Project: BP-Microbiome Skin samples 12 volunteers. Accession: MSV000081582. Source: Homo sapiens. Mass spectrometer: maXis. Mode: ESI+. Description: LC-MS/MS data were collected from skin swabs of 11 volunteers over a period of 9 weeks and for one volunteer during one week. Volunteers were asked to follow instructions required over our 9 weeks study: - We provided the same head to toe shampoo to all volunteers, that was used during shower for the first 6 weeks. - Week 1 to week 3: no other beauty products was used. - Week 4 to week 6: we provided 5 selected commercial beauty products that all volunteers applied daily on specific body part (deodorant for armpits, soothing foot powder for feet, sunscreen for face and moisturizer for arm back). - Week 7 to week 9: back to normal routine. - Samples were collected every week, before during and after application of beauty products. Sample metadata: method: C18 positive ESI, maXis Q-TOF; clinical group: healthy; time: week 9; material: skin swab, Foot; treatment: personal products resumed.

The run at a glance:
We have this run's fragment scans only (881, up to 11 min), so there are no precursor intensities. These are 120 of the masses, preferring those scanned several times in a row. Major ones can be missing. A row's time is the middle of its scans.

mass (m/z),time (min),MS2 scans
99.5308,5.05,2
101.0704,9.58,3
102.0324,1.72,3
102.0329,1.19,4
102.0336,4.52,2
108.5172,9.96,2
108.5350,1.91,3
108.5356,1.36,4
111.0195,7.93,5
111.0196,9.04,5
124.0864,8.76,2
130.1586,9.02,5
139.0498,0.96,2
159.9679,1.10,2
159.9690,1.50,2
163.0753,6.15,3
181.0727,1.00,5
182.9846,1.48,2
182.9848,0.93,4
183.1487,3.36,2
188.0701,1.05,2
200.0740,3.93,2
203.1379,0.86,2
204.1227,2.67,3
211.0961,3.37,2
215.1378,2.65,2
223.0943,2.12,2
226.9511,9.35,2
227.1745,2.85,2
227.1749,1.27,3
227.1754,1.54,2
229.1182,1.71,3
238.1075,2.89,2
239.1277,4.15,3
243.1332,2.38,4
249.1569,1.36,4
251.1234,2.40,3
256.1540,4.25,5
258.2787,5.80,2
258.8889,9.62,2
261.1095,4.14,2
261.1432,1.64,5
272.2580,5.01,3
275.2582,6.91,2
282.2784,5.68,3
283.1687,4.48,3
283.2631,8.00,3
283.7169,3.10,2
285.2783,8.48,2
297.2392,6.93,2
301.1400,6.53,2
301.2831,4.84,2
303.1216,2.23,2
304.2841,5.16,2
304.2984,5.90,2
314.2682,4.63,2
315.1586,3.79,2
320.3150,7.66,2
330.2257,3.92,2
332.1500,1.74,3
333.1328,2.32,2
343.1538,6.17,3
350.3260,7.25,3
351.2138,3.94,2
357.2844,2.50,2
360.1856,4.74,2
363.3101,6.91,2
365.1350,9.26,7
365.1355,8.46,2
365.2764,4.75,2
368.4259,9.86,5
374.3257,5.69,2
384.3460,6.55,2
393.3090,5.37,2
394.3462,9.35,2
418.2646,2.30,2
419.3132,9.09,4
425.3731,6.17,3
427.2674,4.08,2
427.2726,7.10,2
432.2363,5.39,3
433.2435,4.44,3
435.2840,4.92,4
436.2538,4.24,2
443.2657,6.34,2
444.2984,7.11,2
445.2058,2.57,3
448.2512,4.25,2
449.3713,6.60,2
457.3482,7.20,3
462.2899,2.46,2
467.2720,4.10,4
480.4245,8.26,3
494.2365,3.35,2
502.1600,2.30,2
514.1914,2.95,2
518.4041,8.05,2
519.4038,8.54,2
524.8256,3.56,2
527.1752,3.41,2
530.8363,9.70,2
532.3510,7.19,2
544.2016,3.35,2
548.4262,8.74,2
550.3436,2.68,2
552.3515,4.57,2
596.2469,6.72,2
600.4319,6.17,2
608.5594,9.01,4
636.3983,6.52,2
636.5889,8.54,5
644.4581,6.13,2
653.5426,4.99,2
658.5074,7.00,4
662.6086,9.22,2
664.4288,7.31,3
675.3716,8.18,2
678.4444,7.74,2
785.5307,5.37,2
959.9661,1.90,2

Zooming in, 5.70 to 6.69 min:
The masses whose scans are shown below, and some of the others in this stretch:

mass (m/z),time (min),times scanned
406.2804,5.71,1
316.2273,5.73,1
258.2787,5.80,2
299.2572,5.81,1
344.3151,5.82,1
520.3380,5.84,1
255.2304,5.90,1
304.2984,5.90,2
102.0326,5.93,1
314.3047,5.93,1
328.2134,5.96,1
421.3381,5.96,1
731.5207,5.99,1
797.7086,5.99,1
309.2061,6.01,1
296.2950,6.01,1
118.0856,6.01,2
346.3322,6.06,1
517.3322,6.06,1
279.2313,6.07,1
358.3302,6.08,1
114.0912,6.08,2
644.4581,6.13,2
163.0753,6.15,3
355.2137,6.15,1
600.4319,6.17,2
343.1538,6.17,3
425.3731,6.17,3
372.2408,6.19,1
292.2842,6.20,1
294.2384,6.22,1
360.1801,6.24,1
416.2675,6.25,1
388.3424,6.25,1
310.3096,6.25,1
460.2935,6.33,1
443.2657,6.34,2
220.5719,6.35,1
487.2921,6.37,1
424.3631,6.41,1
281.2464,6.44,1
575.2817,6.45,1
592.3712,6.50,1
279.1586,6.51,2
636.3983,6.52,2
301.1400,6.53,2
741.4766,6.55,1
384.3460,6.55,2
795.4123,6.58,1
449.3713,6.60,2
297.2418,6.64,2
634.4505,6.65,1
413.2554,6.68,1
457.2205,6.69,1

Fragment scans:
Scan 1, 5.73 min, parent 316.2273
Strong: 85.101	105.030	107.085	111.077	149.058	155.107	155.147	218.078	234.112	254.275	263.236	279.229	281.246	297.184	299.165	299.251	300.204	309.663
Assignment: Best ion formula, uncertain: C20H30NO2+. Some main peaks are unassigned, so the spectrum may be mixed.

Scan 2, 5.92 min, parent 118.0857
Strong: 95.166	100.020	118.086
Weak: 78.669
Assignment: Best ion formula, uncertain: C5H12NO2+. This scan alone may not settle the call.

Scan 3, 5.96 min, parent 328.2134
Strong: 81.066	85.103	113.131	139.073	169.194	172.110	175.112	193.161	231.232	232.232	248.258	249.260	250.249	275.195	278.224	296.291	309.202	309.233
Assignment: Best ion formula, uncertain: C17H30NO5+. This spectrum alone may not be enough to confirm it. Some main peaks are unassigned, so the spectrum may be mixed.

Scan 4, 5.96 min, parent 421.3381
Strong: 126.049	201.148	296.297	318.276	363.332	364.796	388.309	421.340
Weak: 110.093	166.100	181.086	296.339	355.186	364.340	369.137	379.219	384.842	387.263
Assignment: Ion formula C23H46N2NaO3+; adduct and structure open. Another ion of the same compound would help confirm this.

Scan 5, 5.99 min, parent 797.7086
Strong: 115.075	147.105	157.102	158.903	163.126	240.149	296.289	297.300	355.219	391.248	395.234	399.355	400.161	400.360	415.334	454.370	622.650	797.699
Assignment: Best ion formula, uncertain: C46H93N4O6+. Another ion of the same compound would help confirm this.

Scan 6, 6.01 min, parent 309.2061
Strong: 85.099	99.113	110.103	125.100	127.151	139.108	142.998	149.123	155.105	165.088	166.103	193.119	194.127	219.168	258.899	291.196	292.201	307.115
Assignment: Best ion formula, uncertain: C18H29O4+. This scan alone may not settle the call. Some main peaks are unassigned, so the spectrum may be mixed.

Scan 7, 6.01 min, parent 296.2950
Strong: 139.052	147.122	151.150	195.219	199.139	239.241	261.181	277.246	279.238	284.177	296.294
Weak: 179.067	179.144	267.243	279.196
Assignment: Best ion formula, uncertain: C19H38NO+. This scan alone may not settle the call. Some main peaks are unassigned, so the spectrum may be mixed.

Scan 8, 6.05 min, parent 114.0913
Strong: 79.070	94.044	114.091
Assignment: Ion formula C6H12NO+; adduct and structure open.

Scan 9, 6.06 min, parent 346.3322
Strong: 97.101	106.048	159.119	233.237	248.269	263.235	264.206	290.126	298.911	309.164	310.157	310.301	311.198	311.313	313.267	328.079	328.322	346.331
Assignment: Best ion formula, uncertain: C20H44NO3+. Some main peaks are unassigned, so the spectrum may be mixed.

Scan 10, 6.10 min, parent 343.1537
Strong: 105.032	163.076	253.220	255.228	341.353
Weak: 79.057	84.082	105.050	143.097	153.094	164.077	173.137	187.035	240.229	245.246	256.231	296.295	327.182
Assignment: [M+H]+ of C20H22O5; probably Di(propylene glycol) dibenzoate, CC(COCC(C)OC(=O)c1ccccc1)OC(=O)c1ccccc1 or a near isomer. Some main peaks are unassigned, so the spectrum may be mixed.

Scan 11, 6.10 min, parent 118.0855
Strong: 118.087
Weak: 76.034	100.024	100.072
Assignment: Best ion formula, uncertain: C5H12NO2+. This scan alone may not settle the call.

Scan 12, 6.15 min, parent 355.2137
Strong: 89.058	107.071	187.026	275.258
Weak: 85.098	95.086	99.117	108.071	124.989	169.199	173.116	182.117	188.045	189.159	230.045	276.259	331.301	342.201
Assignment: [M+H]+ of C16H34O6S; probably 2-(2-dodecoxyethoxy)ethyl hydrogen sulfate, CCCCCCCCCCCCOCCOCCOS(=O)(=O)O or a near isomer. Class: Organic sulfuric acids and derivatives. This scan alone may not settle the call.
Peak assignments:
  95.086 = C7H11+
  99.117 = C7H15+
  107.071 = C4H11O3+
  124.989 = C2H5O4S+
  173.116 = C9H17O3+
  187.026 = C4H11O6S+ (C12H24 lost)
  275.258 = C16H35O3+ (SO3 lost)

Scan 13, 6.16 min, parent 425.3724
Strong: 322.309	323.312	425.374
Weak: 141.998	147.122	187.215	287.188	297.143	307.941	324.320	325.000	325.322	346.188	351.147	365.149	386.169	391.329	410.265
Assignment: C25H49N2O3+; most likely C25H48N2O3 as [M+H]+. No structure assigned. This scan alone may not settle the call.
Peak assignments:
  322.309 = C21H40NO+ (C4H9NO2 lost)
  425.374 = C25H49N2O3+ precursor
Possible structures (probability):
  CCCCCCCCC=CCCCCCCCC(=O)NCCC[N+](C)(C)CC(=O)[O-] as [M+H]+ (14%)
  CCCCCCCCC=CCCCCCCCC(=O)NCCC[N+](C)(C)CC(=O)O as [M]+ (6%)
  other (80%)

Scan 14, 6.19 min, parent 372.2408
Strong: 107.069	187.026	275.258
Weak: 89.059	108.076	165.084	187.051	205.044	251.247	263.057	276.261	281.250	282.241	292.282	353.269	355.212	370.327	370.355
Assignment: Comes out with scan 12, and the two masses fit one molecule, C16H34O6S, as [M+H]+ there and [M+NH4]+ here. [M+NH4]+ of C16H34O6S; a weak lead is 2-(2-dodecoxyethoxy)ethyl hydrogen sulfate, CCCCCCCCCCCCOCCOCCOS(=O)(=O)O or something close to it. This scan alone may not settle the call.
Peak assignments:
  89.059 = C4H9O2+
  107.069 = C4H11O3+
  187.026 = C4H11O6S+ (C12H27N lost)
  275.258 = C16H35O3+ (H3NO3S lost)
  355.212 = C16H35O6S+ (NH3 lost)

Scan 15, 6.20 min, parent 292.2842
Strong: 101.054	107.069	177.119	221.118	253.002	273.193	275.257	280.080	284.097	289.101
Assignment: Best ion formula, uncertain: C16H38NO3+. Some main peaks are unassigned, so the spectrum may be mixed.

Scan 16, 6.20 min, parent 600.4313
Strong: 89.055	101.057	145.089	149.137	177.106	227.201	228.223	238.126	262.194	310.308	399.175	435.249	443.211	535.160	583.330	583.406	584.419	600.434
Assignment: Mass differences fit NH3 to 583.406. No confident formula. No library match.

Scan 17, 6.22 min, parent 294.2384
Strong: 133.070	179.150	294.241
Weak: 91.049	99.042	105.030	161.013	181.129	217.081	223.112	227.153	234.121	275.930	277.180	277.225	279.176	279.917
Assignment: Ion formula C16H33NNaO2+; adduct and structure open. Another ion of the same compound would help confirm this.

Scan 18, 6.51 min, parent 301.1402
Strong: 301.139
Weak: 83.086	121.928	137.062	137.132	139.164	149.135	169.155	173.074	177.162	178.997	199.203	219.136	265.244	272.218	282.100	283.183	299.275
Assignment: Best ion formula, uncertain: C16H22NaO4+. This scan alone may not settle the call.

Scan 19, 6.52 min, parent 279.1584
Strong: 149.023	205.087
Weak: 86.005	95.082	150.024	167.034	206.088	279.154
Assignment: C16H23O4+; most likely C16H22O4 as [M+H]+. No structure assigned. Class: Benzene and substituted derivatives. This scan alone may not settle the call.
Peak assignments:
  149.023 = C8H5O3+ (C8H18O lost)
  167.034 = C8H7O4+ (C8H16 lost)
  205.087 = C12H13O3+ (C4H10O lost)
Possible structures for C16H22O4 [M+H]+ (probability):
  Dibutyl phthalate, CCCCOC(=O)c1ccccc1C(=O)OCCCC (11%)
  Diisobutyl phthalate, CC(C)COC(=O)c1ccccc1C(=O)OCC(C)C (6%)
  other (83%)

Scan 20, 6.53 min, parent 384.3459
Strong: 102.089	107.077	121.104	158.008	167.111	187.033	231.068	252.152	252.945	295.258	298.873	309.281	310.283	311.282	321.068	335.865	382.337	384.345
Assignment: Best ion formula, uncertain: C23H46NO3+. Some main peaks are unassigned, so the spectrum may be mixed.

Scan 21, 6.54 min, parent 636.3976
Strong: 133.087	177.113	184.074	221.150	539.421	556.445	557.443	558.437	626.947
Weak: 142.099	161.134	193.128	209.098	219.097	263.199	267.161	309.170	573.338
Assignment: Best ion formula, uncertain: C28H62NO12S+. This scan alone may not settle the call.

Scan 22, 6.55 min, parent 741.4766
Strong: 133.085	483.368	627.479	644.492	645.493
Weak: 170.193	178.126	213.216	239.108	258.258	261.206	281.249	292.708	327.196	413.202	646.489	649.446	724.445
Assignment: Mass differences fit NH3 to 724.445. No confident formula. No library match.

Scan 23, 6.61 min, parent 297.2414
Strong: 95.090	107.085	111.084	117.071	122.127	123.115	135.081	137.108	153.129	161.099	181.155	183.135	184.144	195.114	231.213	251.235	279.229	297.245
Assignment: Best ion formula, uncertain: C18H33O3+. Some main peaks are unassigned, so the spectrum may be mixed.

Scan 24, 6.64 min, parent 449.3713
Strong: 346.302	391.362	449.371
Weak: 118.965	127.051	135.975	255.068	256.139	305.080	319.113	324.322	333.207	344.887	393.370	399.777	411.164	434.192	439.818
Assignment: Ion formula C25H50N2NaO3+; adduct and structure open. Another ion of the same compound would help confirm this.

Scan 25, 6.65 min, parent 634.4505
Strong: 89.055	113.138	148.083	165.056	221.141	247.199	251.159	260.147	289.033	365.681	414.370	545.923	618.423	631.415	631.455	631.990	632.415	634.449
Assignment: Best ion formula, uncertain: C33H64NO10+. This scan alone may not settle the call.

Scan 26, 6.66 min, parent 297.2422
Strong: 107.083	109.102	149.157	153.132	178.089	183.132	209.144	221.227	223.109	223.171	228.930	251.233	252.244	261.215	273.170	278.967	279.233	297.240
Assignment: Ion formula C18H33O3+; adduct and structure open. Some main peaks are unassigned, so the spectrum may be mixed.

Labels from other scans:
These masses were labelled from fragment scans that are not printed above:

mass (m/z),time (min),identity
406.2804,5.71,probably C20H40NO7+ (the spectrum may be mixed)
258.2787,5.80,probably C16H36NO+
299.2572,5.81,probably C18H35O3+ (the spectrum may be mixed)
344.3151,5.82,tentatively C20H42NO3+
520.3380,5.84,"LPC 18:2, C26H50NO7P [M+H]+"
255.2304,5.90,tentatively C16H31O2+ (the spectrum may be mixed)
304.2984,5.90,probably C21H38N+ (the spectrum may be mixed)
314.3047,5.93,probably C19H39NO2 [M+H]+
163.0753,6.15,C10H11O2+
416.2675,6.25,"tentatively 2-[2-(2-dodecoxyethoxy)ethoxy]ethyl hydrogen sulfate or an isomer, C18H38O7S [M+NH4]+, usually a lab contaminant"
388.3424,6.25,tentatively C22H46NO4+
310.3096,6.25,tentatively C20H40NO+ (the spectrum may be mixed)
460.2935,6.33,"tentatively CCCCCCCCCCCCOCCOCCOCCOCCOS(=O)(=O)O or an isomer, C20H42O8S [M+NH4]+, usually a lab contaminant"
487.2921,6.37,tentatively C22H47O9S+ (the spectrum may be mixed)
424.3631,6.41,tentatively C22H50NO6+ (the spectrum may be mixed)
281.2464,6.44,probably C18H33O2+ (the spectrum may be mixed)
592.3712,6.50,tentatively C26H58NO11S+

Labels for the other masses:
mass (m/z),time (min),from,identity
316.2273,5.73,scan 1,tentatively C20H30NO2+ (the spectrum may be mixed)
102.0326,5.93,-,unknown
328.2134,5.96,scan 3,tentatively C17H30NO5+ (the spectrum may be mixed)
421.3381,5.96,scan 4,probably C23H46N2NaO3+
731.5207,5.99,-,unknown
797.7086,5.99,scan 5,tentatively C46H93N4O6+
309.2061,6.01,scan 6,tentatively C18H29O4+ (the spectrum may be mixed)
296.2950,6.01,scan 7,tentatively C19H38NO+ (the spectrum may be mixed)
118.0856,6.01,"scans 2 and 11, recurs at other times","tentatively C5H12NO2+ (perhaps background, or a peak's tail)"
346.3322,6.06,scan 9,tentatively C20H44NO3+ (the spectrum may be mixed)
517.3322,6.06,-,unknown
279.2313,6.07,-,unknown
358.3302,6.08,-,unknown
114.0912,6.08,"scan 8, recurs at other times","probably C6H12NO+ (perhaps background, or a peak's tail)"
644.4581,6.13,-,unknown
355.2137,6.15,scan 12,"likely 2-(2-dodecoxyethoxy)ethyl hydrogen sulfate or an isomer, C16H34O6S [M+H]+, usually a lab contaminant"
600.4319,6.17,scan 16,unknown
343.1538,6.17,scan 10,"likely Di(propylene glycol) dibenzoate or an isomer, C20H22O5 [M+H]+ (the spectrum may be mixed), usually a lab contaminant"
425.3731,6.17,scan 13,probably C25H48N2O3 [M+H]+
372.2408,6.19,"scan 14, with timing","probably [M+NH4]+ of the molecule that gives 355.2137 (likely 2-(2-dodecoxyethoxy)ethyl hydrogen sulfate or an isomer), usually a lab contaminant"
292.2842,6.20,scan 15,tentatively C16H38NO3+ (the spectrum may be mixed)
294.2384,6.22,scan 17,probably C16H33NNaO2+
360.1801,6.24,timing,"probably [M+NH4]+ of the molecule that gives 343.1538 (likely Di(propylene glycol) dibenzoate or an isomer), usually a lab contaminant"
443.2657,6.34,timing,"probably [M+H]+ of the molecule that gives 460.2935 (tentatively CCCCCCCCCCCCOCCOCCOCCOCCOS(=O)(=O)O or an isomer), usually a lab contaminant"
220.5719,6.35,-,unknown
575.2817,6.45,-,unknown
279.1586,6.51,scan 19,probably C16H22O4 [M+H]+
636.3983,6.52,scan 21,tentatively C28H62NO12S+
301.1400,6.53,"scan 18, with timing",probably [M+Na]+ of the molecule that gives 279.1586 (C16H22O4)
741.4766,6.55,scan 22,unknown
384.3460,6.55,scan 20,tentatively C23H46NO3+ (the spectrum may be mixed)
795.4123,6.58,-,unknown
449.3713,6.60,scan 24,probably C25H50N2NaO3+
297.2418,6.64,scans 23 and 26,tentatively C18H33O3+ (the spectrum may be mixed)
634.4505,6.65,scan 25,tentatively C33H64NO10+
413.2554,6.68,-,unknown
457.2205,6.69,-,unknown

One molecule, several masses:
- At 6.15 min, 2 masses probably come from one molecule, likely 2-(2-dodecoxyethoxy)ethyl hydrogen sulfate or an isomer (C16H34O6S), usually a lab contaminant: 355.2137 [M+H]+ and 372.2408 [M+NH4]+.
- At 6.17 min, 2 masses probably come from one molecule, likely Di(propylene glycol) dibenzoate or an isomer (C20H22O5), usually a lab contaminant: 343.1538 [M+H]+ and 360.1801 [M+NH4]+.
- At 6.33 min, 2 masses probably come from one molecule, tentatively CCCCCCCCCCCCOCCOCCOCCOCCOS(=O)(=O)O or an isomer (C20H42O8S), usually a lab contaminant: 460.2935 [M+NH4]+ and 443.2657 [M+H]+.
- At 6.51 min, 2 masses probably come from one molecule, C16H22O4: 279.1586 [M+H]+ and 301.1400 [M+Na]+.